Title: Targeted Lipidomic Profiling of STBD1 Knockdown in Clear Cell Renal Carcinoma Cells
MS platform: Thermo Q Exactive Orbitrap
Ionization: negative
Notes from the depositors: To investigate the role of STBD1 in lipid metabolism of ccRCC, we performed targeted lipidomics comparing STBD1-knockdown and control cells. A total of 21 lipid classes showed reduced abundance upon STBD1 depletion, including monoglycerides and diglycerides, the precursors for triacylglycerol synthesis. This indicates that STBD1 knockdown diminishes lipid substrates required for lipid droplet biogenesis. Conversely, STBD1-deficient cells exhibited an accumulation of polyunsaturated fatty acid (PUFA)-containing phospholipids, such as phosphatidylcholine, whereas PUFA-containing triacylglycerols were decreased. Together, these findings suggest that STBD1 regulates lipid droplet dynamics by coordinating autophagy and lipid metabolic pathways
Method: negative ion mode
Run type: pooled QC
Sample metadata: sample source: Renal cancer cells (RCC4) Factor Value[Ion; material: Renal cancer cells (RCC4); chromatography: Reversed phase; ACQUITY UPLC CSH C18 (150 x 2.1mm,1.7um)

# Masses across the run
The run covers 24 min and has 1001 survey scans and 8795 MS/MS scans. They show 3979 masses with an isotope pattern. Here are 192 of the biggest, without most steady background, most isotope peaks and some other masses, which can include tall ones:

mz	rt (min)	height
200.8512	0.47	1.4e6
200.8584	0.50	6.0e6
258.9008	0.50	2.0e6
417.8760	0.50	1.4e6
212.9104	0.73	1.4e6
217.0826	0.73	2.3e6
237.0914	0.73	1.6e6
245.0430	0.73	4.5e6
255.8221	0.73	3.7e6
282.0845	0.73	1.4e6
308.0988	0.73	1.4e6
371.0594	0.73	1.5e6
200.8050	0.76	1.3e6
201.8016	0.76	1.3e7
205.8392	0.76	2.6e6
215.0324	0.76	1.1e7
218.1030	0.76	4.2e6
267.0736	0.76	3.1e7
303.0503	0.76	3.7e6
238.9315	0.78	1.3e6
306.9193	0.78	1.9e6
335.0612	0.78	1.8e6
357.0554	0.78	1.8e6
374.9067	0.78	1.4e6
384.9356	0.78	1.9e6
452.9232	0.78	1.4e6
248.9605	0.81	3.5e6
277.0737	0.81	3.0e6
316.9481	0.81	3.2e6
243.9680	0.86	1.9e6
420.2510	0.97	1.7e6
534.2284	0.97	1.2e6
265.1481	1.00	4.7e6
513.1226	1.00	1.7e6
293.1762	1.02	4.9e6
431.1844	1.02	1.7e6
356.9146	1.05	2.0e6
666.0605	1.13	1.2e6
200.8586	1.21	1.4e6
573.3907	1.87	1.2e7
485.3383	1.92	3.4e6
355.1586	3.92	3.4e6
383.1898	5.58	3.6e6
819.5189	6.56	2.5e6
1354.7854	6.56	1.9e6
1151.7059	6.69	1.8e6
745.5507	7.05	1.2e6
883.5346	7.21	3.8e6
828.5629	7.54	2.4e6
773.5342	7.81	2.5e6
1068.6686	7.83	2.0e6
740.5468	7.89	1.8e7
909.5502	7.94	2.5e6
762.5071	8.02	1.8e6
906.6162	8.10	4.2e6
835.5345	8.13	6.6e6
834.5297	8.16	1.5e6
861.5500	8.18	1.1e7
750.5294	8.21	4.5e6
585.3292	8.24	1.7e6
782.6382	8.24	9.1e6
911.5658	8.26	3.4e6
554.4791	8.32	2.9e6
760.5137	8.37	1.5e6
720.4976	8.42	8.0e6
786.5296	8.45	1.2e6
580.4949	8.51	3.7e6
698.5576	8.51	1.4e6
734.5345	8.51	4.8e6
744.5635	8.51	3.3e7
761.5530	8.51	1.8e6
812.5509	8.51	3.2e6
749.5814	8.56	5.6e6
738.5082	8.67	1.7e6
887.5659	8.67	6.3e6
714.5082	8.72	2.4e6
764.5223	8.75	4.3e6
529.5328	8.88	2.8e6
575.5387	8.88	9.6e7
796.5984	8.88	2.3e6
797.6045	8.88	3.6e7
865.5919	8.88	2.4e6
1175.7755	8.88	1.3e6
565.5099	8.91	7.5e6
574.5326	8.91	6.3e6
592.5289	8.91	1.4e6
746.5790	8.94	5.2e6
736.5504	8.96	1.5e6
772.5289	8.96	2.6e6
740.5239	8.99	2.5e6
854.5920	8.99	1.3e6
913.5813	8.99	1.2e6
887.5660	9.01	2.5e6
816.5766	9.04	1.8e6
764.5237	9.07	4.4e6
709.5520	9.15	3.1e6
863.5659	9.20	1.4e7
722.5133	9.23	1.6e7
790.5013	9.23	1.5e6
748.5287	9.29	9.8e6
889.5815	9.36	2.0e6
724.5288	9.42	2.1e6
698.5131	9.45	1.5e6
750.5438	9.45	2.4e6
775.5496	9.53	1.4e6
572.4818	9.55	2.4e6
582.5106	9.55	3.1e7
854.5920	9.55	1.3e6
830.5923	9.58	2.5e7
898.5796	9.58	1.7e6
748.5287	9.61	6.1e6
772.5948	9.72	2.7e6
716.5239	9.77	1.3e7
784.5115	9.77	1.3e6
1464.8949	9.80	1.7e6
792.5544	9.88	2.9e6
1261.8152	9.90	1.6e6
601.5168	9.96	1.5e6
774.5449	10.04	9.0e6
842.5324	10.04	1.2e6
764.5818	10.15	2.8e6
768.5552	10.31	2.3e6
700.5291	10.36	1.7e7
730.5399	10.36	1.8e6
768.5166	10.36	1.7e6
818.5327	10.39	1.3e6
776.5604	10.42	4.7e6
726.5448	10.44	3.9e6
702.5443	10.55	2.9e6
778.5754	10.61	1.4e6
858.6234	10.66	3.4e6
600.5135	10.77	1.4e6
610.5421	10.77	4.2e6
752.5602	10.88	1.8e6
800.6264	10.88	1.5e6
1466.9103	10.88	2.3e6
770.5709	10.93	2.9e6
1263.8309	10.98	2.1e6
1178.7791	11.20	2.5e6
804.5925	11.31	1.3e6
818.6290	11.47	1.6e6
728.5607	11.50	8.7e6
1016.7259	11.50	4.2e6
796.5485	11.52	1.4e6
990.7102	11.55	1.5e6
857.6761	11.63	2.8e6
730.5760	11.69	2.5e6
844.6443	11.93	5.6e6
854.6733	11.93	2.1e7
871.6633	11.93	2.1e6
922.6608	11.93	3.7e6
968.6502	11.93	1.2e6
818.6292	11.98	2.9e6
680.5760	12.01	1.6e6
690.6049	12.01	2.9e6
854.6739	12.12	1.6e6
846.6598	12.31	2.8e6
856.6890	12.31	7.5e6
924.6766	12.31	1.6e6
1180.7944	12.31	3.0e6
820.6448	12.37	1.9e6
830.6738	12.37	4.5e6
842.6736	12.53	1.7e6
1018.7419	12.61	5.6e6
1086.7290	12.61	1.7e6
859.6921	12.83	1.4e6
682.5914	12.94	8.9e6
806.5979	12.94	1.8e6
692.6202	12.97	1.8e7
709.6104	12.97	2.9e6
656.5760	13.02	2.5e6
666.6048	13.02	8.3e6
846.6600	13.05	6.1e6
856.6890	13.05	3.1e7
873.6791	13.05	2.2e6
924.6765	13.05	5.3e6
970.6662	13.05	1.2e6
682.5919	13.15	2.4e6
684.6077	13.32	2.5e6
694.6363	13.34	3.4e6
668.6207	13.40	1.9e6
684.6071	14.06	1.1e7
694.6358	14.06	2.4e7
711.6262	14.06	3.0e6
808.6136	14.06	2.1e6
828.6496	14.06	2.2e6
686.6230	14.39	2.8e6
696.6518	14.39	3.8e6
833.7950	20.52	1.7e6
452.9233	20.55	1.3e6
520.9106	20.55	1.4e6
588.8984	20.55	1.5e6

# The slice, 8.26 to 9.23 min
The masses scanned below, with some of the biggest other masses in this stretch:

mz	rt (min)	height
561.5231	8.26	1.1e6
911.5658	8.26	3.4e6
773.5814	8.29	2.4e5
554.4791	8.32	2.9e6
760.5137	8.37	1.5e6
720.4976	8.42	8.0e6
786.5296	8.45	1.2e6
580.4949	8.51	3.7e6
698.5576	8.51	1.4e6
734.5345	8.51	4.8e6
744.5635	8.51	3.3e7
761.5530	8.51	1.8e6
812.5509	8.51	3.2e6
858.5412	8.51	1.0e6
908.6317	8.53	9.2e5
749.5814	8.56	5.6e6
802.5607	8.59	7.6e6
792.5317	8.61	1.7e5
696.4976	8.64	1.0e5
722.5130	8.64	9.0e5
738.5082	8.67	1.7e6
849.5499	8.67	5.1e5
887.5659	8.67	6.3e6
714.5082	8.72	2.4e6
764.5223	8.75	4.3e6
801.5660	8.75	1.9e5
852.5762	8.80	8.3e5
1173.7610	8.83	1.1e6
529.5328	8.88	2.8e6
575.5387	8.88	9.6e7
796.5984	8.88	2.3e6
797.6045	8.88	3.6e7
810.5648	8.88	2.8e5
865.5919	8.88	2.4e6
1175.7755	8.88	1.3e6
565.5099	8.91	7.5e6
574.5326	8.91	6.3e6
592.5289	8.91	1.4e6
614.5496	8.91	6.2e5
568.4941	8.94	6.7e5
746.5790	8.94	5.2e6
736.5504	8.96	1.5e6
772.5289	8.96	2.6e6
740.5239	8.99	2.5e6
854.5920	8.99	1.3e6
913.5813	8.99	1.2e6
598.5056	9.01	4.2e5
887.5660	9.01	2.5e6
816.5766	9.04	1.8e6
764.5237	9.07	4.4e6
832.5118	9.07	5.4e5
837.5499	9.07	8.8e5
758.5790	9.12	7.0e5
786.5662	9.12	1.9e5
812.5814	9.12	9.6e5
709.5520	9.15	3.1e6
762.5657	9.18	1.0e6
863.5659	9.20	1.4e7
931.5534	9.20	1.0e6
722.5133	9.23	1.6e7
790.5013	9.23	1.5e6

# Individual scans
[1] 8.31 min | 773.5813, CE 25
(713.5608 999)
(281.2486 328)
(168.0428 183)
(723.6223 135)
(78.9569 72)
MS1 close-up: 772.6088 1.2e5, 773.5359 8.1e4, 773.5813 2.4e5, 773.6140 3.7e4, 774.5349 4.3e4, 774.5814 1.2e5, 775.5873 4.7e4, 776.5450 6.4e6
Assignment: SM 36:2;O2, C41H81N2O6P, [M+HCOO]-; sphingomyelin by its class-specific fragments. Sum composition; the individual chains are not resolved.
Annotated peaks:
168.0428 C4H11NO4P-
281.2486 C18H33O2-
713.5608 C40H78N2O6P-

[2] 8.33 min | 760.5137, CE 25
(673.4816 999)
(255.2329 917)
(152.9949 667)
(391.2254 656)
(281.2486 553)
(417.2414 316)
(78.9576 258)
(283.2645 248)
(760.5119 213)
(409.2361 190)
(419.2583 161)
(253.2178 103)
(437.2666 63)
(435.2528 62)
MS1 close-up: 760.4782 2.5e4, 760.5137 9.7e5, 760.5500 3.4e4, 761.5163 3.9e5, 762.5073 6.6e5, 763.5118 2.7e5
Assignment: Fragments are those of a phosphatidylserine. Mass fits PS 16:0_18:1, C40H76NO10P, as [M-H]-.
Annotated peaks:
152.9949 C3H6O5P-
253.2178 C16H29O2-
255.2329 C16H31O2-
281.2486 C18H33O2-
283.2645 C18H35O2-
391.2254 C19H36O6P-
409.2361 C19H38O7P-
417.2414 C21H38O6P-
435.2528 C21H40O7P-
437.2666 C21H42O7P-
673.4816 C37H70O8P-
760.5119 C40H75NO10P- precursor

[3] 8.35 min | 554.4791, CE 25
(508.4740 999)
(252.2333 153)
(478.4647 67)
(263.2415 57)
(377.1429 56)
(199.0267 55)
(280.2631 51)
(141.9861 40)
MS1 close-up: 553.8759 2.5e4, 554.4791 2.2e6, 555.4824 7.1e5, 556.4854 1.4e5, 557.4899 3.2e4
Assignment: Composition C33H64NO5-; not identified further. Estimated probability 1.00.
Annotated peaks:
252.2333 C16H30NO-
508.4740 C32H62NO3-

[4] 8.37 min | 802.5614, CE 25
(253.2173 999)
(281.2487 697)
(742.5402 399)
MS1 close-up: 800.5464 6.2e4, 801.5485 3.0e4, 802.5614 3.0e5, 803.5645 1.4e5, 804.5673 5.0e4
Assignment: [M+HCOO]- of PC 16:1_18:1, C42H80NO8P (rule-based lipid annotation).
Annotated peaks:
253.2173 C16H29O2-
281.2487 C18H33O2-
742.5402 C41H77NO8P-

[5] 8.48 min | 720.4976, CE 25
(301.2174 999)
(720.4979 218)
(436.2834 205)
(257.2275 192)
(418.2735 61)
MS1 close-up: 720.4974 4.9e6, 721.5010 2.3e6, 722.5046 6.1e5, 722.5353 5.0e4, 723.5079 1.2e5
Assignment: Composition C41H71NO7P-; not identified further. Estimated probability 1.00.
Annotated peaks:
257.2275 C19H29-
301.2174 C20H29O2-
418.2735 C21H41NO5P-
436.2834 C21H43NO6P-
720.4979 C41H71NO7P- precursor

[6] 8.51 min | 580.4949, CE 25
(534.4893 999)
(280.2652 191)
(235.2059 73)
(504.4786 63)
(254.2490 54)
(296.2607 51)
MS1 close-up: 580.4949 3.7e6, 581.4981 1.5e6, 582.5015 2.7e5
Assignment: Composition C35H66NO5-; not identified further. Estimated probability 1.00. Likely class: Fatty Acyls.
Annotated peaks:
235.2059 C16H27O-
254.2490 C16H32NO-
280.2652 C18H34NO-
504.4786 C33H62NO2-
534.4893 C34H64NO3-

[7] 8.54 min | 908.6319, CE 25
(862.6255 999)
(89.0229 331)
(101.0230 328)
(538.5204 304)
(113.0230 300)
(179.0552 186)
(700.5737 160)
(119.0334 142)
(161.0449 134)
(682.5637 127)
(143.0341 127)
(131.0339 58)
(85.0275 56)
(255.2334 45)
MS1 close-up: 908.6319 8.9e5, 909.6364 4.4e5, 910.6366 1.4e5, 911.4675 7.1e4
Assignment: Composition C47H90NO15-; not identified further. Estimated probability 0.98.
Annotated peaks:
143.0341 C6H7O4-
161.0449 C6H9O5-
179.0552 C6H11O6-
255.2334 C16H31O2-
538.5204 C34H68NO3-
682.5637 C40H76NO7-
700.5737 C40H78NO8-
862.6255 C46H88NO13-

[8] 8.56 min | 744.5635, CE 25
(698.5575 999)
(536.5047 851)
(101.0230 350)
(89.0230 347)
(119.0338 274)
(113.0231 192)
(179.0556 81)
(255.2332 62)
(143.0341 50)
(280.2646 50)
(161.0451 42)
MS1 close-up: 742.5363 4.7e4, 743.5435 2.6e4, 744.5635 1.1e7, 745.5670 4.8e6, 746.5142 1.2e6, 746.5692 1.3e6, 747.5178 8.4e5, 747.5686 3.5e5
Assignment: Composition C41H78NO10-; not identified further. Estimated probability 1.00.
Annotated peaks:
143.0341 C6H7O4-
161.0451 C6H9O5-
179.0556 C6H11O6-
255.2332 C16H31O2-
280.2646 C18H34NO-
536.5047 C34H66NO3-
698.5575 C40H76NO8-

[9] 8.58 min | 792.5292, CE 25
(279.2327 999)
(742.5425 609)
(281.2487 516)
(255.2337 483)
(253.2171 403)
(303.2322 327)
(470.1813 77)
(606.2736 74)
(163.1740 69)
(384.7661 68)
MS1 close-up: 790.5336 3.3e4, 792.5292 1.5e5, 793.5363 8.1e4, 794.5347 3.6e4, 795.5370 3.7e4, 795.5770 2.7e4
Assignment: This mass peaks at the same time as that of scan 4, and together they fit one molecule, C42H80NO8P, as [M+HCOO]- there and [M+Cl]- here. Tentatively the lipid PC 34:2 (C42H80NO8P, [M+Cl]-). Estimated probability 0.52.
Annotated peaks:
253.2171 C16H29O2-
255.2337 C16H31O2-
279.2327 C18H31O2-
281.2487 C18H33O2-
303.2322 C20H31O2-

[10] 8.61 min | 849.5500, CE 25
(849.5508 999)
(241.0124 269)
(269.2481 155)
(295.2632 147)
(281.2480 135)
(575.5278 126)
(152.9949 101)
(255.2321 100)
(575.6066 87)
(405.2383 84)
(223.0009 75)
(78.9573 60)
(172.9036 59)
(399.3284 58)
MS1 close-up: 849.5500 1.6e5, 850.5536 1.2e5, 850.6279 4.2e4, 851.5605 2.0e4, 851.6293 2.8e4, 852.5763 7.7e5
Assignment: Fragments are those of a phosphatidylinositol. Mass fits PI 35:1, C44H83O13P, as [M-H]-.
Annotated peaks:
152.9949 C3H6O5P-
223.0009 C6H8O7P-
241.0124 C6H10O8P-
255.2321 C16H31O2-
269.2481 C17H33O2-
281.2480 C18H33O2-
295.2632 C19H35O2-
849.5508 C44H82O13P- precursor

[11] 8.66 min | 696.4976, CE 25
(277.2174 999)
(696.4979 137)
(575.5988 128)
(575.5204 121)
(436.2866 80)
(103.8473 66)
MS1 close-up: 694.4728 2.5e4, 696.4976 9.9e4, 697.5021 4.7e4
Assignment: Probably PE O-34:4, C39H72NO7P, as [M-H]-. Estimated probability 0.82.
Annotated peaks:
277.2174 C18H29O2-
696.4979 C39H71NO7P- precursor

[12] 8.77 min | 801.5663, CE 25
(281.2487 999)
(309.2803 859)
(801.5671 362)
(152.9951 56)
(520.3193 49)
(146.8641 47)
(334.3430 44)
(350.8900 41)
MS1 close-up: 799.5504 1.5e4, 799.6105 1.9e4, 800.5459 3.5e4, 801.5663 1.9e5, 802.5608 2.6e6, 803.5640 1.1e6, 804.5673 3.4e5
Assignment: [M-H]- of PG 18:1_20:1, C44H83O10P (rule-based lipid annotation).
Annotated peaks:
152.9951 C3H6O5P-
281.2487 C18H33O2-
309.2803 C20H37O2-
801.5671 C44H82O10P- precursor

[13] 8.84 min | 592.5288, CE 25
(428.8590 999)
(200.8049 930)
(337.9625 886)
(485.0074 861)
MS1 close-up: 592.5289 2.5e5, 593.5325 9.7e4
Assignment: Reads as inorganic or metal-containing ion. Estimated probability 0.65.

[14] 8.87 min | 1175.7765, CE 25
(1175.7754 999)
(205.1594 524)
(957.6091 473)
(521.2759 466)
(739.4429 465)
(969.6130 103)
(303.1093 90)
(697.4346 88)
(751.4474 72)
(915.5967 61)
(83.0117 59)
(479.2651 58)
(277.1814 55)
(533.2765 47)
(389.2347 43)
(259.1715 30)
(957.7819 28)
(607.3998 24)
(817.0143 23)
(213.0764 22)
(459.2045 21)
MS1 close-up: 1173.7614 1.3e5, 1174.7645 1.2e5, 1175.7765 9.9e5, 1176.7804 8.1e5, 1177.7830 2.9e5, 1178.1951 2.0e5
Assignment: Tentative: Antioxidant 1010 (C73H108O12, [M-H]-), CC(C)(C)c1cc(CCC(=O)OCC(COC(=O)CCc2cc(C(C)(C)C)c(O)c(C(C)(C)C)c2)(COC(=O)CCc2cc(C(C)(C)C)c(O)c(C(C)(C)C)c2)COC(=O)CCc2cc(C(C)(C)C)c(O)c(C(C)(C)C)c2)cc(C(C)(C)C)c1O, or a close isomer.
Annotated peaks:
205.1594 C14H21O-
277.1814 C17H25O3-
739.4429 C43H63O10-
915.5967 C56H83O10-
957.6091 C58H85O11-
1175.7754 C73H107O12- precursor

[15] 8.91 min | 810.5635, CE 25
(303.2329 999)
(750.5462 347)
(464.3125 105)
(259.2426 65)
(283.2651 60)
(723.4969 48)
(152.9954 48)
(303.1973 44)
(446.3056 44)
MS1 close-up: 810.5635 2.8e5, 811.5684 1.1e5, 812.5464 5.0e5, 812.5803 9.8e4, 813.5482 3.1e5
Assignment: C45H81NO9P-; most likely C44H80NO7P as [M+HCOO]-. No structure assigned. Estimated probability 0.96.
Annotated peaks:
152.9954 C3H6O5P-
259.2426 C19H31-
283.2651 C18H35O2-
303.1973 C19H27O3-
303.2329 C20H31O2-
723.4969 C41H72O8P-
750.5462 C43H77NO7P-

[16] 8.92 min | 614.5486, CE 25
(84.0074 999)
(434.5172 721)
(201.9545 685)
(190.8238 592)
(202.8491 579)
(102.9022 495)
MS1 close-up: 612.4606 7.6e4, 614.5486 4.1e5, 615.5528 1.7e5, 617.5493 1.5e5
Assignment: Reads as inorganic or metal-containing ion. Estimated probability 0.65.

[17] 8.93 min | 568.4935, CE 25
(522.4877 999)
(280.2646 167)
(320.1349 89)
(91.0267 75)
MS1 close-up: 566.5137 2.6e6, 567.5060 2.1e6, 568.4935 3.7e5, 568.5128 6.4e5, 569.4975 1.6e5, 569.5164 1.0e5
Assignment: Best ion formula, uncertain: C34H66NO5-. This scan alone may not settle the call. Estimated probability 0.87. The spectrum may be mixed.
Annotated peaks:
280.2646 C18H34NO-
522.4877 C33H64NO3-

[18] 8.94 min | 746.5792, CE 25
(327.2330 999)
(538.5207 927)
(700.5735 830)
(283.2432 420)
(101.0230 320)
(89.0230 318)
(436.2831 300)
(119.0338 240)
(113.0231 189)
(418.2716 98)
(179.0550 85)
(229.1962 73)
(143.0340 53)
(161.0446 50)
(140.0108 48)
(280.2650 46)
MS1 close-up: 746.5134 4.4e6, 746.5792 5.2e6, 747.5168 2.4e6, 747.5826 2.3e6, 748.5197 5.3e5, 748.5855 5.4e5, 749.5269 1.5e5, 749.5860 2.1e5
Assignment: Composition C41H80NO10-; not identified further. Estimated probability 0.98.
Annotated peaks:
143.0340 C6H7O4-
161.0446 C6H9O5-
229.1962 C17H25-
280.2650 C18H34NO-
283.2432 C21H31-
327.2330 C22H31O2-
538.5207 C34H68NO3-
700.5735 C40H78NO8-

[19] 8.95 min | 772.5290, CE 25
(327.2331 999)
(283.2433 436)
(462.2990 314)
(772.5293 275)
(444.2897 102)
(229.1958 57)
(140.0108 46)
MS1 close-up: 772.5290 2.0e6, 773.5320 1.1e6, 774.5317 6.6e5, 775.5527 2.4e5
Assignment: Composition C45H75NO7P-; not identified further. Estimated probability 1.00.
Annotated peaks:
140.0108 C2H7NO4P-
229.1958 C17H25-
283.2433 C21H31-
327.2331 C22H31O2-
462.2990 C23H45NO6P-
772.5293 C45H75NO7P- precursor

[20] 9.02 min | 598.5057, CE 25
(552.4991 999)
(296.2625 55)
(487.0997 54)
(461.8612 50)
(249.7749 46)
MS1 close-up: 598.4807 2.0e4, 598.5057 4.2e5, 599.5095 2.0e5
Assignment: Composition C35H68NO6-; not identified further. Estimated probability 0.96.
Annotated peaks:
552.4991 C34H66NO4-

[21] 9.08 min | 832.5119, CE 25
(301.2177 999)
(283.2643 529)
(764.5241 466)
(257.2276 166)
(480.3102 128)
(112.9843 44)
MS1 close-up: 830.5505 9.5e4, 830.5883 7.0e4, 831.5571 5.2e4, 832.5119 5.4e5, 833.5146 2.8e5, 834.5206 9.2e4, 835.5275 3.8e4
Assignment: [M-H+HCOONa]- of PE 38:5, C43H76NO8P. Another ion of the same compound would help confirm this. Estimated probability 0.91.
Annotated peaks:
257.2276 C19H29-
283.2643 C18H35O2-
301.2177 C20H29O2-
764.5241 C43H75NO8P-

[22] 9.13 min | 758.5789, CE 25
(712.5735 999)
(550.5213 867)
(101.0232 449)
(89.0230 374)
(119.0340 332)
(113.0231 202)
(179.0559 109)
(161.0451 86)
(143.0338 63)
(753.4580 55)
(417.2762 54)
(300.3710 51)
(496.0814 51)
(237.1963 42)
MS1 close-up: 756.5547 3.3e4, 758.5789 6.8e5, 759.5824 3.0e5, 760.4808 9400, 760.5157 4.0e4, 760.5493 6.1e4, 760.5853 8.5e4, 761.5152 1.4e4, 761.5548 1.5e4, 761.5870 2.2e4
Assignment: Composition C42H80NO10-; not identified further. Estimated probability 0.99.
Annotated peaks:
119.0340 C4H7O4-
161.0451 C6H9O5-
179.0559 C6H11O6-
550.5213 C35H68NO3-
712.5735 C41H78NO8-

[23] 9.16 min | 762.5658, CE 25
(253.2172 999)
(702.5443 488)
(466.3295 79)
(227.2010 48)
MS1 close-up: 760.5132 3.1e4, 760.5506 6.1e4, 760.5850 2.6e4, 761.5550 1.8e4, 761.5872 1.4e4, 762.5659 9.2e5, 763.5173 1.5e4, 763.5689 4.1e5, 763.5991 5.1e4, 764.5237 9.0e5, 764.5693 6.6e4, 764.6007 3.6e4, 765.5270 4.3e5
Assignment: Composition C41H81NO9P-; not identified further. Estimated probability 1.00.
Annotated peaks:
227.2010 C14H27O2-
253.2172 C16H29O2-
466.3295 C23H49NO6P-
702.5443 C39H77NO7P-

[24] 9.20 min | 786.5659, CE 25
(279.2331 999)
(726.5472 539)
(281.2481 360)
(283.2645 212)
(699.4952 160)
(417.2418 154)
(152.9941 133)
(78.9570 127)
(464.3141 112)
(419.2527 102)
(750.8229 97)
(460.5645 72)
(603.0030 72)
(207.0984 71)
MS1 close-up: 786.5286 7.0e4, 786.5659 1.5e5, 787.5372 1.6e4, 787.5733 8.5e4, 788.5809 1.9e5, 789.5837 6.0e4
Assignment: [M+HCOO]- of PC O-34:3, C42H80NO7P. Estimated probability 0.94.
Annotated peaks:
279.2331 C18H31O2-
281.2481 C18H33O2-
283.2645 C18H35O2-
417.2418 C21H38O6P-
464.3141 C23H47NO6P-
699.4952 C39H72O8P-

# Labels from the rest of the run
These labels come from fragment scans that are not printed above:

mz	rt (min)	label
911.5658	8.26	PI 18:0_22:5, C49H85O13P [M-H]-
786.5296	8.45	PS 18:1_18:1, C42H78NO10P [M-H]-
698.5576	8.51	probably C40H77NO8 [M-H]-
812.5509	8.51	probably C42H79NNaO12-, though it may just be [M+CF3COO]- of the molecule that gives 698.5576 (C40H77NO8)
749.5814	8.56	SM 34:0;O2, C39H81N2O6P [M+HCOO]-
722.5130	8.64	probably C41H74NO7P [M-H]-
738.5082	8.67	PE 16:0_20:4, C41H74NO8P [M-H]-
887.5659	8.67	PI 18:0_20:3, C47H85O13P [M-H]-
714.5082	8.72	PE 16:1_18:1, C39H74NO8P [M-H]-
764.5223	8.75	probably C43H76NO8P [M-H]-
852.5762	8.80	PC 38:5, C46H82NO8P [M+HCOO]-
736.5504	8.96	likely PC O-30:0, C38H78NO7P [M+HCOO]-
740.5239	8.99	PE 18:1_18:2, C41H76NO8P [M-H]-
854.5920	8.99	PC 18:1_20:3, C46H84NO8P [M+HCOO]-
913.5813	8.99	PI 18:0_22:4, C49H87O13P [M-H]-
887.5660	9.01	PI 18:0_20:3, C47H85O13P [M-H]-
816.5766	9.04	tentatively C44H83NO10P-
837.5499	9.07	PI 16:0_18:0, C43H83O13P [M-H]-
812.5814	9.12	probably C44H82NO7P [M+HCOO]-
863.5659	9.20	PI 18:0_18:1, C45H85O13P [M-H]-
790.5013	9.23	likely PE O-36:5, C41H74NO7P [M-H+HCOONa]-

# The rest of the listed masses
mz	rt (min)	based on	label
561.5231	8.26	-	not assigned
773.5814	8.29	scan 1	SM 36:2;O2, C41H81N2O6P [M+HCOO]-
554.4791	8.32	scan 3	C33H64NO5-
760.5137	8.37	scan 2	PS 16:0_18:1, C40H76NO10P [M-H]-
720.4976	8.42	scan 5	C41H71NO7P-
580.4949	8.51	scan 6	C35H66NO5-
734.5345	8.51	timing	probably [M+Cl]- of the molecule that gives 698.5576 (C40H77NO8)
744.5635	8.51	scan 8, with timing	probably [M+HCOO]- of the molecule that gives 698.5576 (C40H77NO8)
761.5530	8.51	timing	probably [M+NO3]- of the molecule that gives 698.5576 (C40H77NO8)
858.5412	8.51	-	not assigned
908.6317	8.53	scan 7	C47H90NO15-
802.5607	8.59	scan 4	PC 16:1_18:1, C42H80NO8P [M+HCOO]-
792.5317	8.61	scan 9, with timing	probably [M+Cl]- of the molecule that gives 802.5607 (PC 16:1_18:1)
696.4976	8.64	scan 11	likely PE O-34:4, C39H72NO7P [M-H]-
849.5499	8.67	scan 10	PI 35:1, C44H83O13P [M-H]-
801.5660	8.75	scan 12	PG 18:1_20:1 or its isomer BMP, C44H83O10P [M-H]-
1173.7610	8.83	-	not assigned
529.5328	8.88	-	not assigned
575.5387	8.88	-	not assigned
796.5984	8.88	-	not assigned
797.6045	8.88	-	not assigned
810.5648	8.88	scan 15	probably C44H80NO7P [M+HCOO]-
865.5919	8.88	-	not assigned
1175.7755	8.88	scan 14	tentatively Antioxidant 1010 or an isomer, C73H108O12 [M-H]-, usually a lab contaminant
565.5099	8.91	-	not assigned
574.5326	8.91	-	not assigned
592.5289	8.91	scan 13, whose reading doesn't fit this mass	not assigned
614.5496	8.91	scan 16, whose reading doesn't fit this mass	not assigned
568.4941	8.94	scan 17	tentatively C34H66NO5- (the spectrum may be mixed)
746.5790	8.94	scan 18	C41H80NO10-
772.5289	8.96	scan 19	C45H75NO7P-
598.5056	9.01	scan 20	C35H68NO6-
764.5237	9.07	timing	probably [M-H]- of the molecule that gives 832.5118 (likely PE 38:5)
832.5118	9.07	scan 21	likely PE 38:5, C43H76NO8P [M-H+HCOONa]-
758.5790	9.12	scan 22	C42H80NO10-
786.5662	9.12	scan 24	PC O-34:3, C42H80NO7P [M+HCOO]-
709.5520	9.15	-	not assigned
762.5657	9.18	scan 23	C41H81NO9P-
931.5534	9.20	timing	probably [M-H+HCOONa]- of the molecule that gives 863.5659 (PI 18:0_18:1)
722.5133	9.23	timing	probably [M-H]- of the molecule that gives 790.5013 (likely PE O-36:5)

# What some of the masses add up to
- At 8.51 min, 4 masses probably come from one molecule, C40H77NO8: 698.5576 [M-H]-, 744.5635 [M+HCOO]-, 734.5345 [M+Cl]- and 761.5530 [M+NO3]-.
- At 8.59 min, 2 masses probably come from one molecule, PC 16:1_18:1 (C42H80NO8P): 802.5607 [M+HCOO]- and 792.5317 [M+Cl]-.
- At 9.07 min, 2 masses probably come from one molecule, likely PE 38:5 (C43H76NO8P): 832.5118 [M-H+HCOONa]- and 764.5237 [M-H]-.
- At 9.20 min, 2 masses probably come from one molecule, PI 18:0_18:1 (C45H85O13P): 863.5659 [M-H]- and 931.5534 [M-H+HCOONa]-.
- At 9.23 min, 2 masses probably come from one molecule, likely PE O-36:5 (C41H74NO7P): 790.5013 [M-H+HCOONa]- and 722.5133 [M-H]-.